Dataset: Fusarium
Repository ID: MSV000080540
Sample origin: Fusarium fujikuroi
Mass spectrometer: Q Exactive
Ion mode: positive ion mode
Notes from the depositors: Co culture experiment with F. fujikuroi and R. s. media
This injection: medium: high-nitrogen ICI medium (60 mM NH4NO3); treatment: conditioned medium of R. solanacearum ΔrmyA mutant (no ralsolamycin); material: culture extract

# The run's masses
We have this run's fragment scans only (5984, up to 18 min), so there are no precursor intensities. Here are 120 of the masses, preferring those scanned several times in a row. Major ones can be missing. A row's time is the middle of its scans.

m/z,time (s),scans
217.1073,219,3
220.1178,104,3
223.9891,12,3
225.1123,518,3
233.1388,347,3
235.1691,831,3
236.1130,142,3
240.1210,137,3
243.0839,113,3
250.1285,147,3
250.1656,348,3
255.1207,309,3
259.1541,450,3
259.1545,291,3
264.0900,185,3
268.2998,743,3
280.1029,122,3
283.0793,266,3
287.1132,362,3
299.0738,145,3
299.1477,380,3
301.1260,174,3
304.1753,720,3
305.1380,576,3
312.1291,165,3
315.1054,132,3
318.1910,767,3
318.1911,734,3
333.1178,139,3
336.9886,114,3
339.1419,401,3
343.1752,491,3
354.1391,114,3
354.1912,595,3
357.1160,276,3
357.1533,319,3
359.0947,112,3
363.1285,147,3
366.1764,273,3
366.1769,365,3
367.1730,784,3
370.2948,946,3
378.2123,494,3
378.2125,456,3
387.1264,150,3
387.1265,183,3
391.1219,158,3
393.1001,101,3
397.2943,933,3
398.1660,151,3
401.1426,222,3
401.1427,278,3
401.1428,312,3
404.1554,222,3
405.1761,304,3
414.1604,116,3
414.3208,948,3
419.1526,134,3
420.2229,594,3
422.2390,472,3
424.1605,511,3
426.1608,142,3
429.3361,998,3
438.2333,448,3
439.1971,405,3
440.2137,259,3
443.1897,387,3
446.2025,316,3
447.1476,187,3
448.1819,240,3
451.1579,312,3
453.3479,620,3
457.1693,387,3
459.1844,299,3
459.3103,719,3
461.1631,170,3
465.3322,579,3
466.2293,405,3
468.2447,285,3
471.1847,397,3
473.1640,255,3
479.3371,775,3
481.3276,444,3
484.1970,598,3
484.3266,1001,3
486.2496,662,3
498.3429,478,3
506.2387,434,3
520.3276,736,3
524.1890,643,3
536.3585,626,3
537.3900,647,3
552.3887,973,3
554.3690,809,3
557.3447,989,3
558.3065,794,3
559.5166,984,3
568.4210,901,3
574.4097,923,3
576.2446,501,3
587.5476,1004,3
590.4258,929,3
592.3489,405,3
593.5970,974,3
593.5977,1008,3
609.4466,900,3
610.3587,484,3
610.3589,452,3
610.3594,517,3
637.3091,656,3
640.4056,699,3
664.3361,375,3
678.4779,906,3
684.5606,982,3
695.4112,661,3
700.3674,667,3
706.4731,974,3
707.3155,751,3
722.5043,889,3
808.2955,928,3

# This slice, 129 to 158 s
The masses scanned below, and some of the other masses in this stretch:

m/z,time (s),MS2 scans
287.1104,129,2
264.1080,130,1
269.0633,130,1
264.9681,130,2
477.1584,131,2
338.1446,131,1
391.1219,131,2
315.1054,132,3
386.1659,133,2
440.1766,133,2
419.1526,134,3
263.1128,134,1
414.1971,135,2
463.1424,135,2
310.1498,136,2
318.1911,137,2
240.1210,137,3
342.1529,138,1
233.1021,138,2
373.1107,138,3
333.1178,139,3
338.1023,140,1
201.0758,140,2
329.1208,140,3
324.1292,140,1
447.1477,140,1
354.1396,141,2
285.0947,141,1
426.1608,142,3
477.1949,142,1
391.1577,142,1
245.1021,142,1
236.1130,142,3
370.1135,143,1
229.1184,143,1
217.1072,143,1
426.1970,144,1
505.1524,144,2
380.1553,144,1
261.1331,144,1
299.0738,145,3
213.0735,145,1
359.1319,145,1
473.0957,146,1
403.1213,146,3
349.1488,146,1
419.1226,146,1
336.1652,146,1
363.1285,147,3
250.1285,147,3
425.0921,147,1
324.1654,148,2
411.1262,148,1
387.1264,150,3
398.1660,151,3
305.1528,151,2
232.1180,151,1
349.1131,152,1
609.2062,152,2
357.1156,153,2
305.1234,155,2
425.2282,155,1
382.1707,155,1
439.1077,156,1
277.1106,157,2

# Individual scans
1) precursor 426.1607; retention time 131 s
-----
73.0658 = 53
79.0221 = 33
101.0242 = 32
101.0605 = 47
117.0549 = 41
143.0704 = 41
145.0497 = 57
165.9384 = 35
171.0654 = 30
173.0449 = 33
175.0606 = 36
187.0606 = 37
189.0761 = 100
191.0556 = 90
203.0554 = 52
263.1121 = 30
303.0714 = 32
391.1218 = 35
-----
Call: Ion formula probably C16H28NO12+. Estimated probability 0.56.
Annotated peaks:
- 263.1121 = C11H19O7+
- 203.0554 = C8H11O6+
- 191.0556 = C7H11O6+
- 189.0761 = C8H13O5+
- 187.0606 = C8H11O5+
- 175.0606 = C7H11O5+
- 173.0449 = C7H9O5+
- 171.0654 = C8H11O4+
- 145.0497 = C6H9O4+
- 117.0549 = C5H9O3+
- 101.0605 = C5H9O2+
- 101.0242 = C4H5O3+
- 73.0658 = C4H9O+

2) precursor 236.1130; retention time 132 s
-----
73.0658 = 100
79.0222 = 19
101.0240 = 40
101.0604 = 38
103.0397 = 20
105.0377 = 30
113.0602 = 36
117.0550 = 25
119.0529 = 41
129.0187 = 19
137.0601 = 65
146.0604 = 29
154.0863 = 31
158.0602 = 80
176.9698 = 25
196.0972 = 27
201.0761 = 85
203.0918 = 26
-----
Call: Ion formula probably C9H18NO6+. Estimated probability 0.72.
Annotated peaks:
- 201.0761 = C9H13O5+
- 154.0863 = C8H12NO2+
- 137.0601 = C8H9O2+
- 129.0187 = C5H5O4+
- 117.0550 = C5H9O3+
- 113.0602 = C6H9O2+
- 103.0397 = C4H7O3+
- 101.0604 = C5H9O2+
- 101.0240 = C4H5O3+
- 73.0658 = C4H9O+

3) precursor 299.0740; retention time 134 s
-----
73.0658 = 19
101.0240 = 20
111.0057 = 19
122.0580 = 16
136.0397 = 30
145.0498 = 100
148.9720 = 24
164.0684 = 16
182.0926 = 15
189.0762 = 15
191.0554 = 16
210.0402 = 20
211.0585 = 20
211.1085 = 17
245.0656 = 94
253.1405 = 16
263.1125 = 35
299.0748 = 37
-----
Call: Ion formula probably C11H16NaO8+. This ion alone may not settle the call. Estimated probability 0.61.
Annotated peaks:
- 299.0748 = precursor
- 211.0585 = C8H12NaO5+
- 191.0554 = C7H11O6+
- 189.0762 = C8H13O5+
- 145.0498 = C6H9O4+
- 111.0057 = C3H4NaO3+
- 101.0240 = C4H5O3+
- 73.0658 = C4H9O+

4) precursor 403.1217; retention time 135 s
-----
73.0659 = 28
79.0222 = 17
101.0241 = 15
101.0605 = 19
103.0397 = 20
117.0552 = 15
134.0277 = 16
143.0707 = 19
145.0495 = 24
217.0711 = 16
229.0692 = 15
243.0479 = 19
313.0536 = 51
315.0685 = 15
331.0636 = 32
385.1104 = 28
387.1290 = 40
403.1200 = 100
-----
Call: Tentative formulas, best first: C15H24NaO11+, score 0.54; C21H23O6S+, score 0.45. If right, neutral C15H24O11, [M+Na]+. If C15H24NaO11+: assigned ions: 385.1104 C15H22NaO10+, 331.0636 C11H16NaO10+, 315.0685 C11H16NaO9+, 313.0536 C11H14NaO9+, 243.0479 C8H12NaO7+, 229.0692 C8H14NaO6+, 217.0711 C9H13O6+, 145.0495 C6H9O4+, 117.0552 C5H9O3+, 103.0397 C4H7O3+, 101.0605 C5H9O2+, 101.0241 C4H5O3+, 73.0659 C4H9O+.

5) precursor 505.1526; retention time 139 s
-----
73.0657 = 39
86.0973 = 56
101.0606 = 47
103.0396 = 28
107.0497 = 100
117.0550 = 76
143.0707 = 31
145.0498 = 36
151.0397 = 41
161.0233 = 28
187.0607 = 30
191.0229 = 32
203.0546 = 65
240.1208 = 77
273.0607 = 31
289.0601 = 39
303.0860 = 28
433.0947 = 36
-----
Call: Low-mass fragments fit 117.0550 C5H9O3+, 103.0396 C4H7O3+, 101.0606 C5H9O2+, 86.0973 C5H12N+, 73.0657 C4H9O+.

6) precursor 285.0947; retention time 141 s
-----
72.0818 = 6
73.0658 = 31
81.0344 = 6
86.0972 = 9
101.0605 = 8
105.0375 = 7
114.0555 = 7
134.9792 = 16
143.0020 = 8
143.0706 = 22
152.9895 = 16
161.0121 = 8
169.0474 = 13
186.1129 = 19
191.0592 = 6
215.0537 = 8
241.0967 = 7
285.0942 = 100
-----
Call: Low-mass fragments fit 114.0555 C5H8NO2+, 101.0605 C5H9O2+, 81.0344 C5H5O+, 73.0658 C4H9O+, 72.0818 C4H10N+.

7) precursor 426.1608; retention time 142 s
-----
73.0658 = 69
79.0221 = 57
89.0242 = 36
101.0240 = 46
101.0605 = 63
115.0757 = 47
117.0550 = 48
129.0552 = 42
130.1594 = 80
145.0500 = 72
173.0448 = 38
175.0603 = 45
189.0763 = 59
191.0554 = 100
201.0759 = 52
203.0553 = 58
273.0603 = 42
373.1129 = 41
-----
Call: Ion formula probably C16H28NO12+. Estimated probability 0.56.
Annotated peaks:
- 373.1129 = C16H21O10+
- 203.0553 = C8H11O6+
- 201.0759 = C9H13O5+
- 191.0554 = C7H11O6+
- 189.0763 = C8H13O5+
- 175.0603 = C7H11O5+
- 173.0448 = C7H9O5+
- 145.0500 = C6H9O4+
- 130.1594 = C8H20N+
- 129.0552 = C6H9O3+
- 117.0550 = C5H9O3+
- 115.0757 = C6H11O2+
- 101.0605 = C5H9O2+
- 101.0240 = C4H5O3+
- 89.0242 = C3H5O3+
- 73.0658 = C4H9O+

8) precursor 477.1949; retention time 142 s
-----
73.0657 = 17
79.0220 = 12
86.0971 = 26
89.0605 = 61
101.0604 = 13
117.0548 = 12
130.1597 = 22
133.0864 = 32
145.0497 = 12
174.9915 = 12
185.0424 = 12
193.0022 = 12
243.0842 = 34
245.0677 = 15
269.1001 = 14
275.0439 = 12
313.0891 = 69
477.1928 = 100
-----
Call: Low-mass fragments fit 130.1597 C8H20N+, 117.0548 C5H9O3+, 101.0604 C5H9O2+, 89.0605 C4H9O2+, 86.0971 C5H12N+, 73.0657 C4H9O+.

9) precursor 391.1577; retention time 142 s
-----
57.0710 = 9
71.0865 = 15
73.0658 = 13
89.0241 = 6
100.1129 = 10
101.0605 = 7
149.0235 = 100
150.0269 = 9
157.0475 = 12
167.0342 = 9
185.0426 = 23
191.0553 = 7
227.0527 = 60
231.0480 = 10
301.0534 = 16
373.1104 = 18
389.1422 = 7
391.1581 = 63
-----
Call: Low-mass fragments fit 101.0605 C5H9O2+, 100.1129 C6H14N+, 89.0241 C3H5O3+, 73.0658 C4H9O+, 71.0865 C5H11+, 57.0710 C4H9+.

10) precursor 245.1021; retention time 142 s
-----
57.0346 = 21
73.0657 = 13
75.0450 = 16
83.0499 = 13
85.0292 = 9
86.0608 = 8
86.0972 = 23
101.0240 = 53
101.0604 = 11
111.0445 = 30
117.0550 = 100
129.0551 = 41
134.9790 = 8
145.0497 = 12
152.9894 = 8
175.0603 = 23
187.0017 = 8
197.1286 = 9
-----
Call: Precursor loses C6H10O5 to 83.0499. Low-mass fragments fit 117.0550 C5H9O3+, 101.0604 C5H9O2+, 101.0240 C4H5O3+, 86.0972 C5H12N+, 86.0608 C4H8NO+, 85.0292 C4H5O2+, 83.0499 C5H7O+, 75.0450 C3H7O2+, 73.0657 C4H9O+, 57.0346 C3H5O+.

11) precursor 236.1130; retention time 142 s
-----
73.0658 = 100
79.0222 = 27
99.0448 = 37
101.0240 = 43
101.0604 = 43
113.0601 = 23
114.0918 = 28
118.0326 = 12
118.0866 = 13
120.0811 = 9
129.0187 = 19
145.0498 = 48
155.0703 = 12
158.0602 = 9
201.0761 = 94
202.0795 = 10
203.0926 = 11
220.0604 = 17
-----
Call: Ion formula C9H18NO6+; adduct and structure open. Estimated probability 0.93.
Annotated peaks:
- 201.0761 = C9H13O5+
- 155.0703 = C8H11O3+
- 145.0498 = C6H9O4+
- 129.0187 = C5H5O4+
- 113.0601 = C6H9O2+
- 101.0604 = C5H9O2+
- 101.0240 = C4H5O3+
- 99.0448 = C5H7O2+
- 73.0658 = C4H9O+

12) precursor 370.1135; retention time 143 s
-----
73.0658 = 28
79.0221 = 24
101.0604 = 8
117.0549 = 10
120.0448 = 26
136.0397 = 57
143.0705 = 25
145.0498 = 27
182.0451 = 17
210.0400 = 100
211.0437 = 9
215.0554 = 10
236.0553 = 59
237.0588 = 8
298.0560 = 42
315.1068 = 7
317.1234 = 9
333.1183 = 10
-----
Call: Tentative formulas, best first: C16H20NO9+, score 0.73; C17H24NO4S2+, score 0.27. If C16H20NO9+: assigned ions: 315.1068 C14H19O8+, 298.0560 C12H12NO8+, 236.0553 C11H10NO5+, 215.0554 C9H11O6+, 210.0400 C9H8NO5+, 182.0451 C8H8NO4+, 145.0498 C6H9O4+, 117.0549 C5H9O3+, 101.0604 C5H9O2+, 73.0658 C4H9O+.

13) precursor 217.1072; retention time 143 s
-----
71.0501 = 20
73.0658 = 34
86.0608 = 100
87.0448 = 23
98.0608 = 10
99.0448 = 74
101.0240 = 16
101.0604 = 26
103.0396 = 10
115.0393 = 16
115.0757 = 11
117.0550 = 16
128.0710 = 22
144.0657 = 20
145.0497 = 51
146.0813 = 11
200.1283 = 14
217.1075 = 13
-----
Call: Ion formula probably C10H17O5+. The call may need more than this one scan. Estimated probability 0.69.
Annotated peaks:
- 217.1075 = precursor
- 145.0497 = C6H9O4+
- 117.0550 = C5H9O3+
- 115.0757 = C6H11O2+
- 115.0393 = C5H7O3+
- 103.0396 = C4H7O3+
- 101.0604 = C5H9O2+
- 101.0240 = C4H5O3+
- 99.0448 = C5H7O2+
- 87.0448 = C4H7O2+
- 73.0658 = C4H9O+
- 71.0501 = C4H7O+

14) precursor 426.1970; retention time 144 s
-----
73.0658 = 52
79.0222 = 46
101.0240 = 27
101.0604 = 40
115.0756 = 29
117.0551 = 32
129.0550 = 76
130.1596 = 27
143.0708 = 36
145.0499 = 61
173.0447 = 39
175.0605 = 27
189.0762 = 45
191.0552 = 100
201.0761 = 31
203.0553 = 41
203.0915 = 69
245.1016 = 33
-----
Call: Low-mass fragments fit 130.1596 C8H20N+, 117.0551 C5H9O3+, 101.0604 C5H9O2+, 101.0240 C4H5O3+, 73.0658 C4H9O+.

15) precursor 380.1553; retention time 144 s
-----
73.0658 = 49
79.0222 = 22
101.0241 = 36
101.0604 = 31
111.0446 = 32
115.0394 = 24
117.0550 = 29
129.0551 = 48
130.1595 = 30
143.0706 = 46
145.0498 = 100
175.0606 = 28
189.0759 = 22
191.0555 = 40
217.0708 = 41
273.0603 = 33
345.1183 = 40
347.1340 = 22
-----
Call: Ion formula probably C15H26NO10+. Estimated probability 0.72.
Annotated peaks:
- 345.1183 = C15H21O9+
- 217.0708 = C9H13O6+
- 191.0555 = C7H11O6+
- 189.0759 = C8H13O5+
- 175.0606 = C7H11O5+
- 145.0498 = C6H9O4+
- 129.0551 = C6H9O3+
- 117.0550 = C5H9O3+
- 115.0394 = C5H7O3+
- 111.0446 = C6H7O2+
- 101.0604 = C5H9O2+
- 101.0241 = C4H5O3+
- 73.0658 = C4H9O+

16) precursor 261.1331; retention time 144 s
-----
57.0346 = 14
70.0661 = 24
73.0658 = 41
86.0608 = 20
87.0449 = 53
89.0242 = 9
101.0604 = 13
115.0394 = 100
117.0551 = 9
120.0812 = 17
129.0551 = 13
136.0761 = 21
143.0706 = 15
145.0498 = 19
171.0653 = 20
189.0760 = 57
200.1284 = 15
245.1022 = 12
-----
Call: Low-mass fragments fit 120.0812 C8H10N+, 117.0551 C5H9O3+, 115.0394 C5H7O3+, 101.0604 C5H9O2+, 89.0242 C3H5O3+, 87.0449 C4H7O2+, 86.0608 C4H8NO+, 73.0658 C4H9O+, 70.0661 C4H8N+, 57.0346 C3H5O+.

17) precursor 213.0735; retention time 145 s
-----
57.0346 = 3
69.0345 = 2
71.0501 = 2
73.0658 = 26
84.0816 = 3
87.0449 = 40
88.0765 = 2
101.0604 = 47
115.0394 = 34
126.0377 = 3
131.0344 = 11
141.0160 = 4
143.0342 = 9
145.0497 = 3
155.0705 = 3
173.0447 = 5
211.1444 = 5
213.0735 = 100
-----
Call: Ion formula probably C8H14NaO5+. The call may need more than this one scan. Estimated probability 0.64.
Annotated peaks:
- 213.0735 = precursor
- 155.0705 = C8H11O3+
- 145.0497 = C6H9O4+
- 143.0342 = C6H7O4+
- 141.0160 = C4H6NaO4+
- 131.0344 = C5H7O4+
- 115.0394 = C5H7O3+
- 101.0604 = C5H9O2+
- 87.0449 = C4H7O2+
- 73.0658 = C4H9O+
- 71.0501 = C4H7O+
- 69.0345 = C4H5O+
- 57.0346 = C3H5O+

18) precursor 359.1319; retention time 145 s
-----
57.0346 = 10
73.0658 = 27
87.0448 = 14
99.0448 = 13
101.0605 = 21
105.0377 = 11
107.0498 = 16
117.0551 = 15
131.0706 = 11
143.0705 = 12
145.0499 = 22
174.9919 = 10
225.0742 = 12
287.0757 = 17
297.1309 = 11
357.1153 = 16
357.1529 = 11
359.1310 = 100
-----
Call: Low-mass fragments fit 117.0551 C5H9O3+, 101.0605 C5H9O2+, 99.0448 C5H7O2+, 87.0448 C4H7O2+, 73.0658 C4H9O+, 57.0346 C3H5O+.

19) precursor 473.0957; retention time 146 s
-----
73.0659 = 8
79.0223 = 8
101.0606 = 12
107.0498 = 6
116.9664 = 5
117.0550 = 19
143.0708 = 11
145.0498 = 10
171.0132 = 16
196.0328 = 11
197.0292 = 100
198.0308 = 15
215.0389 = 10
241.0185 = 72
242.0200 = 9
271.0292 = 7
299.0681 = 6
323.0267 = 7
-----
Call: Low-mass fragments fit 117.0550 C5H9O3+, 107.0498 C7H7O+, 101.0606 C5H9O2+, 73.0659 C4H9O+.

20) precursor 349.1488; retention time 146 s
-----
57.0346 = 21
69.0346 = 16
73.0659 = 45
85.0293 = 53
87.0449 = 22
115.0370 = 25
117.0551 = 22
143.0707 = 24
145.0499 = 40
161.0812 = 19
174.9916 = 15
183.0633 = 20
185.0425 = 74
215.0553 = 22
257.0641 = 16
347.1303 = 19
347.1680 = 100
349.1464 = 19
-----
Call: Ion formula probably C15H25O9+.

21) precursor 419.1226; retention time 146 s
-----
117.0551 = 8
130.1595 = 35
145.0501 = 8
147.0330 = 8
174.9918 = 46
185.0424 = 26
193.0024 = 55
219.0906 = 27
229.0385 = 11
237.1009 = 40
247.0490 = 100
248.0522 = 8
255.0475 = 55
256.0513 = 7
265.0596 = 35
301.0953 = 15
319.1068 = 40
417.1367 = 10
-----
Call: Ion formula probably C18H20ClN6O4+. Estimated probability 0.53.
Annotated peaks:
- 319.1068 = C14H16ClN6O+
- 265.0596 = C10H10ClN6O+
- 229.0385 = C9H10ClN2O3+
- 174.9918 = C5H4ClN2O3+
- 147.0330 = C5H8ClN2O+
- 145.0501 = C6H9O4+
- 117.0551 = C5H9O3+

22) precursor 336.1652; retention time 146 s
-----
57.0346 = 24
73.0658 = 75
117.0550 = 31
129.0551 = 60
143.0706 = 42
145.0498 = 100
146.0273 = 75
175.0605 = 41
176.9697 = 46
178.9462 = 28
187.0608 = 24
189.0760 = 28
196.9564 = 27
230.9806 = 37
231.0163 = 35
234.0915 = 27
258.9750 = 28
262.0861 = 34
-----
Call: Ion formula probably C14H26NO8+. Estimated probability 0.65.
Annotated peaks:
- 189.0760 = C8H13O5+
- 187.0608 = C8H11O5+
- 175.0605 = C7H11O5+
- 145.0498 = C6H9O4+
- 129.0551 = C6H9O3+
- 117.0550 = C5H9O3+
- 73.0658 = C4H9O+
- 57.0346 = C3H5O+

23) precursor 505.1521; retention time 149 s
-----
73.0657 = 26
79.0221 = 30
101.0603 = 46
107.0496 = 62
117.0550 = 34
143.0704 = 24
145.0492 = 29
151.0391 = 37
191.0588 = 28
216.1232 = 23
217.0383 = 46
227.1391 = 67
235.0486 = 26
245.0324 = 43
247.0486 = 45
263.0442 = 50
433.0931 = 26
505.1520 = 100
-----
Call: Low-mass fragments fit 117.0550 C5H9O3+, 101.0603 C5H9O2+, 73.0657 C4H9O+.

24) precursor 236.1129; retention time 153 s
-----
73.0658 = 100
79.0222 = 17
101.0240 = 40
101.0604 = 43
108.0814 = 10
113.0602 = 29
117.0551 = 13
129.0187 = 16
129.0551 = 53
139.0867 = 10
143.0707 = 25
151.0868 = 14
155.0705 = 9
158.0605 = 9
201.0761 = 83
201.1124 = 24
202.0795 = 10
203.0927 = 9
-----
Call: Likely formula C9H14O6 ([M+NH4]+, ion C9H18NO6+). Estimated probability 0.99.
Annotated peaks:
- 201.0761 = C9H13O5+
- 155.0705 = C8H11O3+
- 129.0551 = C6H9O3+
- 129.0187 = C5H5O4+
- 117.0551 = C5H9O3+
- 113.0602 = C6H9O2+
- 101.0604 = C5H9O2+
- 101.0240 = C4H5O3+
- 73.0658 = C4H9O+

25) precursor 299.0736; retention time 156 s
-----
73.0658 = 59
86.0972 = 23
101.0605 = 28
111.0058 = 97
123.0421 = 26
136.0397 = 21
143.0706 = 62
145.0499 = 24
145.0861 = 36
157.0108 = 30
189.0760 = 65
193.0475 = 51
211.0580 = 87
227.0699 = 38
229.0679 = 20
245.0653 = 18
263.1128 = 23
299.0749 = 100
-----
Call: Precursor loses C6H8O6 to 123.0421. Low-mass fragments fit 101.0605 C5H9O2+, 86.0972 C5H12N+, 73.0658 C4H9O+.

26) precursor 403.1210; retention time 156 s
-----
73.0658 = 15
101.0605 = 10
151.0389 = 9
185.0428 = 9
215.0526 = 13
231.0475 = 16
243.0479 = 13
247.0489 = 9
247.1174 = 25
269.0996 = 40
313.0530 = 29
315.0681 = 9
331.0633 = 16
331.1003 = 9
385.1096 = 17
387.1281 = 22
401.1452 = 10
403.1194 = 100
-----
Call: Tentative formulas, best first: C15H24NaO11+, score 0.62; C21H23O6S+, score 0.37. If right, neutral C15H24O11, [M+Na]+. If C15H24NaO11+: fragment formulas: 385.1096 C15H22NaO10+, 331.1003 C12H20NaO9+, 331.0633 C11H16NaO10+, 315.0681 C11H16NaO9+, 313.0530 C11H14NaO9+, 269.0996 C11H18NaO6+, 243.0479 C8H12NaO7+, 231.0475 C7H12NaO7+, 215.0526 C7H12NaO6+, 185.0428 C6H10NaO5+, 151.0389 C8H7O3+, 101.0605 C5H9O2+, 73.0658 C4H9O+.

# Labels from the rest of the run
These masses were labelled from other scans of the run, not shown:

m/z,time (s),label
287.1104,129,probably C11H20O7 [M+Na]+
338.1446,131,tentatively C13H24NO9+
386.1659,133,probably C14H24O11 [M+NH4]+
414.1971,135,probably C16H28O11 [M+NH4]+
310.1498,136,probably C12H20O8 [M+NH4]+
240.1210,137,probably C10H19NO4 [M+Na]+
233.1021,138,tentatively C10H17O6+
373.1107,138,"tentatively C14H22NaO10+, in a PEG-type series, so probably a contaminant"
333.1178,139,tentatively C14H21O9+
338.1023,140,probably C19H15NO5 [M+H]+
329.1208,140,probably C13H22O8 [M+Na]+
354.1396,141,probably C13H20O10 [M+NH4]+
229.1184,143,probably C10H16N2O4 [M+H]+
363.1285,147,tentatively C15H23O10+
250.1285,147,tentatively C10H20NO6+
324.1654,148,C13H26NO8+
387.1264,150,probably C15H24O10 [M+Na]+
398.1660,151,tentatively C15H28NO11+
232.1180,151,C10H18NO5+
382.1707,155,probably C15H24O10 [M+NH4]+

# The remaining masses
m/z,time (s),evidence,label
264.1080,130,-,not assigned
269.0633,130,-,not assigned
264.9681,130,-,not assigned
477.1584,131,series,"likely an ethoxylated polymer, one of a series with steps of C2H4O"
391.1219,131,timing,probably [M+Na]+ of the molecule that gives 386.1659 (C14H24O11)
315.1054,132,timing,probably [M+Na]+ of the molecule that gives 310.1498 (C12H20O8)
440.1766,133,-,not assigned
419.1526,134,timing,probably [M+Na]+ of the molecule that gives 414.1971 (C16H28O11)
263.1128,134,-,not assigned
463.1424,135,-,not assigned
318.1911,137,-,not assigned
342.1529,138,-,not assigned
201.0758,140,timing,probably [M+H-H2O]+ of the molecule that gives 236.1130 (C9H14O6)
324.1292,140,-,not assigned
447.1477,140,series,"likely an ethoxylated polymer, one of a series with steps of C2H4O"
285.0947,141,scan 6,not assigned
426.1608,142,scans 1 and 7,tentatively C16H28NO12+
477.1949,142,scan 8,not assigned
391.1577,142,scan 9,not assigned
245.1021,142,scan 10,not assigned
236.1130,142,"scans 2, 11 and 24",probably C9H14O6 [M+NH4]+
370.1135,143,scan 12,not assigned
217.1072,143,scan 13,tentatively C10H17O5+
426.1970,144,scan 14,not assigned
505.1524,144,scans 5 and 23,not assigned
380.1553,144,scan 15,tentatively C15H26NO10+
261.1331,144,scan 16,not assigned
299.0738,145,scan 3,tentatively C11H16NaO8+
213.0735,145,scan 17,tentatively C8H14NaO5+
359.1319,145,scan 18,not assigned
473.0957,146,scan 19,not assigned
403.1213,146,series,"likely an ethoxylated polymer, one of a series with steps of C2H4O"
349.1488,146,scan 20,tentatively C15H25O9+
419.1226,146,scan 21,tentatively C18H20ClN6O4+
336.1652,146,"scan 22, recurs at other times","tentatively C14H26NO8+ (perhaps background, or a peak's tail)"
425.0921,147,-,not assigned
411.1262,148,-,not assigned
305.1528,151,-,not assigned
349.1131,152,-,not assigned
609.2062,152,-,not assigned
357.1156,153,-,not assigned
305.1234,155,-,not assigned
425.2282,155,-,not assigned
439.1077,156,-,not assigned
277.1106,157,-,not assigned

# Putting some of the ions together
- At 133 s, 2 masses probably come from one molecule, C14H24O11: 386.1659 [M+NH4]+ and 391.1219 [M+Na]+.
- At 135 s, 2 masses probably come from one molecule, C16H28O11: 414.1971 [M+NH4]+ and 419.1526 [M+Na]+.
- At 136 s, 2 masses probably come from one molecule, C12H20O8: 310.1498 [M+NH4]+ and 315.1054 [M+Na]+.
- At 142 s, 2 masses probably come from one molecule, C9H14O6: 236.1130 [M+NH4]+ and 201.0758 [M+H-H2O]+.